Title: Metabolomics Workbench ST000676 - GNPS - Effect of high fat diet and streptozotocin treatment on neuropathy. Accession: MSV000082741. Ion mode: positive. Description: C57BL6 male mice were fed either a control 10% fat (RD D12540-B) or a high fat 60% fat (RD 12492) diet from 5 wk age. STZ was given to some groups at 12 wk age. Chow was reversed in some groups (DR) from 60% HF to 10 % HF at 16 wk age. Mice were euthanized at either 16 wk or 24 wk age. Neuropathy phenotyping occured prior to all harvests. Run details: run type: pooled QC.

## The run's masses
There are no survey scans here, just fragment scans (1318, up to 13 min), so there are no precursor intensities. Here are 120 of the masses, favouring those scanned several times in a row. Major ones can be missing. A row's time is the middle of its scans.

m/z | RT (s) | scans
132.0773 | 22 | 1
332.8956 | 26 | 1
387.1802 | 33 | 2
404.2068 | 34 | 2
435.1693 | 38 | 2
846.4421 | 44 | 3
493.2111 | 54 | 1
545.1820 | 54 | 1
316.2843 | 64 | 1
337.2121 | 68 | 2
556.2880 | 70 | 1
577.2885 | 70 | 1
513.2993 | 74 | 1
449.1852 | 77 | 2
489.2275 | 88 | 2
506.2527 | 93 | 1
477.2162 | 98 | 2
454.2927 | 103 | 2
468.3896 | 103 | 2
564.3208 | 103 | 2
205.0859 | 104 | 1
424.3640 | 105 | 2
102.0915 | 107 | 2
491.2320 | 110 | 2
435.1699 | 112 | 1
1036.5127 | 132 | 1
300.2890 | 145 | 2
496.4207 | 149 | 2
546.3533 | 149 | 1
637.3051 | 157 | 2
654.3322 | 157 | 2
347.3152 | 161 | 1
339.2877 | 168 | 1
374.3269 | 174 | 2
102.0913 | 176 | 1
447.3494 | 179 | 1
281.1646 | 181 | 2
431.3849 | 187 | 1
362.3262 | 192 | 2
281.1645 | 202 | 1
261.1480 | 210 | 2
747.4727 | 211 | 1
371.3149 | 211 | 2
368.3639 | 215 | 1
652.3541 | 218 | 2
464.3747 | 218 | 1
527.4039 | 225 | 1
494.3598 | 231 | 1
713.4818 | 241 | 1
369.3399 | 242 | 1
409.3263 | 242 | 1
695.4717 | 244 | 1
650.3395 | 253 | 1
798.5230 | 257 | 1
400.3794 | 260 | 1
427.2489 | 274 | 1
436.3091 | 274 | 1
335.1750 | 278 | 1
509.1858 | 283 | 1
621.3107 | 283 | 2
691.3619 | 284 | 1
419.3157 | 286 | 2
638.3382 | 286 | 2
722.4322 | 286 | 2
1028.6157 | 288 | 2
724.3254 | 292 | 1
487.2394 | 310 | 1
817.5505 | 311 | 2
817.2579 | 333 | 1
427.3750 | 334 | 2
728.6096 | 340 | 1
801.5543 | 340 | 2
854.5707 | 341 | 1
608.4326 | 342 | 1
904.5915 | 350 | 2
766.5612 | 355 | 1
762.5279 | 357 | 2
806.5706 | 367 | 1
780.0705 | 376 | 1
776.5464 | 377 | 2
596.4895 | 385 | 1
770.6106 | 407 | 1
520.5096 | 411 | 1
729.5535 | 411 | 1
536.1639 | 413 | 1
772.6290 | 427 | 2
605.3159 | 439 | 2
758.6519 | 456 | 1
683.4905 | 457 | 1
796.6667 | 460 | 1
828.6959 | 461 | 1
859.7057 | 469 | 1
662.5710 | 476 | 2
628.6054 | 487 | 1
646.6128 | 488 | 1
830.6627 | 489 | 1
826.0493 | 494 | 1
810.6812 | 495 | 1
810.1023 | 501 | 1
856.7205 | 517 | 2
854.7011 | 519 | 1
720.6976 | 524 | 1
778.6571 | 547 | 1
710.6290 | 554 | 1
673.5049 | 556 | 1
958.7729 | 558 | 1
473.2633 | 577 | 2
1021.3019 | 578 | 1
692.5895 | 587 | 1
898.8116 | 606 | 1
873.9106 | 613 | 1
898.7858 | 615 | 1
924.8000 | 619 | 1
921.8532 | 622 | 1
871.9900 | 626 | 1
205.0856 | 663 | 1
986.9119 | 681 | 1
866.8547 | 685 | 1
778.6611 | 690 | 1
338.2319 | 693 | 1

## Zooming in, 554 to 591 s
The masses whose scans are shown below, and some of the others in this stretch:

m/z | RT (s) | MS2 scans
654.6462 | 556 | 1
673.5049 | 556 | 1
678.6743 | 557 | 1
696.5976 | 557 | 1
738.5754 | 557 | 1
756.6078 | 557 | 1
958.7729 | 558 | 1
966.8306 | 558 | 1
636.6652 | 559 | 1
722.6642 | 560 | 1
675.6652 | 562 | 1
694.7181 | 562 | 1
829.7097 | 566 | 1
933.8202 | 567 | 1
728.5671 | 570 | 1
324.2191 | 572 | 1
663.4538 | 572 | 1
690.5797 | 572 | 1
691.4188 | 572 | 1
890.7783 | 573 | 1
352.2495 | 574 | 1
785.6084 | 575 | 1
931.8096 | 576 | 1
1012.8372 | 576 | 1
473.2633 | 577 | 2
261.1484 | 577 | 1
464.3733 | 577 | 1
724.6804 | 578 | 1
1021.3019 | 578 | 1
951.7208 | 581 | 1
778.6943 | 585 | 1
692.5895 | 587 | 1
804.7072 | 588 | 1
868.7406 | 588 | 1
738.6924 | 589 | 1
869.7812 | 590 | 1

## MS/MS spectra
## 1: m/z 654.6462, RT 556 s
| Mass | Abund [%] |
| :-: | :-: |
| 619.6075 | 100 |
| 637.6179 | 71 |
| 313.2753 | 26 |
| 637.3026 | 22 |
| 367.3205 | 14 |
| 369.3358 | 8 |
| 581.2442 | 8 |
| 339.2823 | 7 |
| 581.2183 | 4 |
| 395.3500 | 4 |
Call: Precursor loses NH3 to 637.6179, H2O + NH3 to 619.6075.

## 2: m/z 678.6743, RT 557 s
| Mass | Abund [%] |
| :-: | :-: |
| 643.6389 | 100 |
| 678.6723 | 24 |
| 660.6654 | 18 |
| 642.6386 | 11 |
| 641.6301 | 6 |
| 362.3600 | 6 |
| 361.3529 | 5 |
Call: A weak lead: Cer 44:1;O2, C44H87NO3, [M+H]+.
Annotated peaks: m/z 643.6389 C44H83O2+ loss of H2O + NH3; m/z 660.6654 C44H86NO2+ loss of H2O; m/z 678.6723 C44H88NO3+ (precursor)

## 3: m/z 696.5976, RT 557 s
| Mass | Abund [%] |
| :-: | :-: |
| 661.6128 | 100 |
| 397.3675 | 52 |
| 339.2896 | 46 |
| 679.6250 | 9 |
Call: Best ion formula, uncertain: C45H78NO4+. This scan alone may not settle the call.

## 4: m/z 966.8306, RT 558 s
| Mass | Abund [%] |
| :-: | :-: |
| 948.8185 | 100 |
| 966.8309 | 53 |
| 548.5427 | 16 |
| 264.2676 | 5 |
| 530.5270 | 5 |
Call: Likely formula C58H111NO9 ([M+H]+, ion C58H112NO9+).
Annotated peaks: m/z 264.2676 C18H34N+; m/z 948.8185 C58H110NO8+ loss of H2O; m/z 966.8309 C58H112NO9+ (precursor)
Candidates for C58H111NO9 [M+H]+, with the chance of each: CCCCCCCCCCCCCC=CC(O)C(COC1OC(CO)C(O)C(O)C1OC(=O)CCCCCCCCCCCCCCC)NC(=O)CCCCCCCCCCCCCCCCC (in silico) (17%); CCCCCCCCCCCCCC=CC(O)C(COC1OC(COC(=O)CCCCCCCCCCCCCCC)C(O)C(O)C1O)NC(=O)CCCCCCCCCCCCCCCCC (in silico) (3%); none of these (80%)

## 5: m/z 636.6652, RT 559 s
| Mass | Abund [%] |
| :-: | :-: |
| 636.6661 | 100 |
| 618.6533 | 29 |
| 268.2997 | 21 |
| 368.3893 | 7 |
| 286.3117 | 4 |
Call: [M+H]+ of C42H85NO2; a weak lead is N-[(2S,3R)-3-hydroxyoctadecan-2-yl]tetracosanamide, CCCCCCCCCCCCCCCCCCCCCCCC(=O)NC(C)C(O)CCCCCCCCCCCCCCC or something close to it.
Annotated peaks: m/z 268.2997 C18H38N+; m/z 368.3893 C24H50NO+; m/z 618.6533 C42H84NO+ loss of H2O; m/z 636.6661 C42H86NO2+ (precursor)

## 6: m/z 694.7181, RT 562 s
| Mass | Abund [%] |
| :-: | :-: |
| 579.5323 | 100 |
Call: Likely inorganic or metal-containing ion.

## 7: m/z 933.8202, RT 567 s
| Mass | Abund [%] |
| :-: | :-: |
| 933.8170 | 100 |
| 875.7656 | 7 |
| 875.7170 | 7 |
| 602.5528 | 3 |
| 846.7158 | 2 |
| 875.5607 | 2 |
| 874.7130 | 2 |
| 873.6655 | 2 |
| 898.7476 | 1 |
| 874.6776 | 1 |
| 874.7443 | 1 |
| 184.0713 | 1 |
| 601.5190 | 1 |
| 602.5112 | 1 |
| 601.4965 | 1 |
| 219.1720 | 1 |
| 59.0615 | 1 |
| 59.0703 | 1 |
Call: Best ion formula, uncertain: C57H109N2O7+. This ion alone may not settle the call.

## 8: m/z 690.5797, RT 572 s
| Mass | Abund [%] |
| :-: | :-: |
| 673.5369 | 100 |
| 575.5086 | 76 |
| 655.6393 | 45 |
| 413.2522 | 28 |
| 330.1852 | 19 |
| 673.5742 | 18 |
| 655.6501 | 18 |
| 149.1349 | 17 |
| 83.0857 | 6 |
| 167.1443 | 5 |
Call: Likely inorganic or metal-containing ion.

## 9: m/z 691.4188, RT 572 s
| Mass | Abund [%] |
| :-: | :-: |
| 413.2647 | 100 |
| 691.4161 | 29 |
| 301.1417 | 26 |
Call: Best ion formula, uncertain: C40H60NaO8+.
Annotated peaks: m/z 413.2647 C24H38NaO4+; m/z 691.4161 C40H60NaO8+ (precursor)

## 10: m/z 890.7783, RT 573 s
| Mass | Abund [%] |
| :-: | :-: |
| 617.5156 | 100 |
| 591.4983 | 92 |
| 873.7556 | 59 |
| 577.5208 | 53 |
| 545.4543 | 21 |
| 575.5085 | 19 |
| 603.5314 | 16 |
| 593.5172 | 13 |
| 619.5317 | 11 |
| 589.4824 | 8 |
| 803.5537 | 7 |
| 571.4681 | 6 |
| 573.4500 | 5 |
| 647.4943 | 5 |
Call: Best ion formula, uncertain: C55H104NO7+.
Annotated peaks: m/z 545.4543 C35H61O4+; m/z 577.5208 C37H69O4+; m/z 589.4824 C37H65O5+; m/z 591.4983 C37H67O5+; m/z 603.5314 C39H71O4+; m/z 617.5156 C39H69O5+; m/z 619.5317 C39H71O5+; m/z 873.7556 C55H101O7+ loss of NH3

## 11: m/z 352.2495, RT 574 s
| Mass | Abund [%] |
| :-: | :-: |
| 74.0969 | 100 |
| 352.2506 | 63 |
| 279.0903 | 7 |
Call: Small ions: 74.0969 C4H12N+. Ranked ion formulas (unconfirmed): C20H34NO4+, score 0.25.

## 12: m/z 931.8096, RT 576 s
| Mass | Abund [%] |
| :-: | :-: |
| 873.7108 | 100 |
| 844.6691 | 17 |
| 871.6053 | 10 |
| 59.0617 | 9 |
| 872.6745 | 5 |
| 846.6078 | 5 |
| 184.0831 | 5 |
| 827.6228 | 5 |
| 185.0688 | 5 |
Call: Ion formula C57H107N2O7+; adduct and structure open. This ion alone may not settle the call.

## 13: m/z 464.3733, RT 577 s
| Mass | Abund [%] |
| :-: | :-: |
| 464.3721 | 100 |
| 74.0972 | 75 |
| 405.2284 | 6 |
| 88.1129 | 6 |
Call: Best ion formula, uncertain: C28H50NO4+.
Annotated peaks: m/z 74.0972 C4H12N+; m/z 88.1129 C5H14N+; m/z 464.3721 C28H50NO4+ (precursor)

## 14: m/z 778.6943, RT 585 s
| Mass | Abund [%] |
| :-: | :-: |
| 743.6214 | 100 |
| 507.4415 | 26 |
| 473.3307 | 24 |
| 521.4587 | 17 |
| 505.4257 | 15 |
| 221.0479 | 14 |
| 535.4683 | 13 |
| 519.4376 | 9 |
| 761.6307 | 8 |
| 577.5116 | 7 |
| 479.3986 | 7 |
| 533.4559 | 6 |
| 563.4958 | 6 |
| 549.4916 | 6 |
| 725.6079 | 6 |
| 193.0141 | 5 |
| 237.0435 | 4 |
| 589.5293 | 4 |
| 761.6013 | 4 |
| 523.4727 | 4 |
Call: Ion formula C48H92NO6+; adduct and structure open.

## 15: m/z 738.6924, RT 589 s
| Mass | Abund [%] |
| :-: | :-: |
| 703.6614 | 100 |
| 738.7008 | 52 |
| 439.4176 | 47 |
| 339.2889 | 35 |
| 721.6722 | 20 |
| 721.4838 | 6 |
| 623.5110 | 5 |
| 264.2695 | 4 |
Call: Likely formula C46H88O5 ([M+NH4]+, ion C46H92NO5+). Class: Glycerolipids.
Annotated peaks: m/z 264.2695 C18H34N+; m/z 339.2889 C21H39O3+; m/z 703.6614 C46H87O4+ loss of H2O + NH3; m/z 721.6722 C46H89O5+ loss of NH3; m/z 738.7008 C46H92NO5+ (precursor)

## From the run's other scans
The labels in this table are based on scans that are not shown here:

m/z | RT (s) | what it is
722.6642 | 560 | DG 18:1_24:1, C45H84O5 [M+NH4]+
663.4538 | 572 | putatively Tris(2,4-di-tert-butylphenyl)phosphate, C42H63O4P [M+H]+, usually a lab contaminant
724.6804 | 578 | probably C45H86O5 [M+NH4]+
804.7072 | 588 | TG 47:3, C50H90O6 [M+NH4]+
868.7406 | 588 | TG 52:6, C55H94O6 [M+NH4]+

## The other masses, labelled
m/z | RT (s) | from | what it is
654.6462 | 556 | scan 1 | unknown
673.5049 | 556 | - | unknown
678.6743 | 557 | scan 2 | tentatively Cer 44:1;O2, C44H87NO3 [M+H]+
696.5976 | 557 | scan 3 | tentatively C45H78NO4+
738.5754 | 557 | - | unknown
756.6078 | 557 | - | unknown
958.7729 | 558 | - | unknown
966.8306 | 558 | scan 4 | probably C58H111NO9 [M+H]+
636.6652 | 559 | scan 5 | tentatively N-[(2S,3R)-3-hydroxyoctadecan-2-yl]tetracosanamide or an isomer, C42H85NO2 [M+H]+
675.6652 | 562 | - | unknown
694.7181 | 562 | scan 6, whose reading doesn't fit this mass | unknown
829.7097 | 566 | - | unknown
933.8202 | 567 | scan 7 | tentatively C57H109N2O7+
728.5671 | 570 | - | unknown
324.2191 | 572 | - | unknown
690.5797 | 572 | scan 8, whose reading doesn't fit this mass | unknown
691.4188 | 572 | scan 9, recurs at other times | tentatively C40H60NaO8+ (perhaps background, or a peak's tail)
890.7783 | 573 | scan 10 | tentatively C55H104NO7+
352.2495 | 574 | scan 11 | unknown
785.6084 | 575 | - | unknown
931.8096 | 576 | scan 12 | probably C57H107N2O7+
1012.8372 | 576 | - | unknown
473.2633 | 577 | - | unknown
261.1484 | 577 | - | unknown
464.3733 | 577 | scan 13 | tentatively C28H50NO4+
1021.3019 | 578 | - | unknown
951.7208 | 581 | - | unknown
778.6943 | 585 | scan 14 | probably C48H92NO6+
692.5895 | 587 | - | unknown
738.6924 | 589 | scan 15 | probably C46H88O5 [M+NH4]+
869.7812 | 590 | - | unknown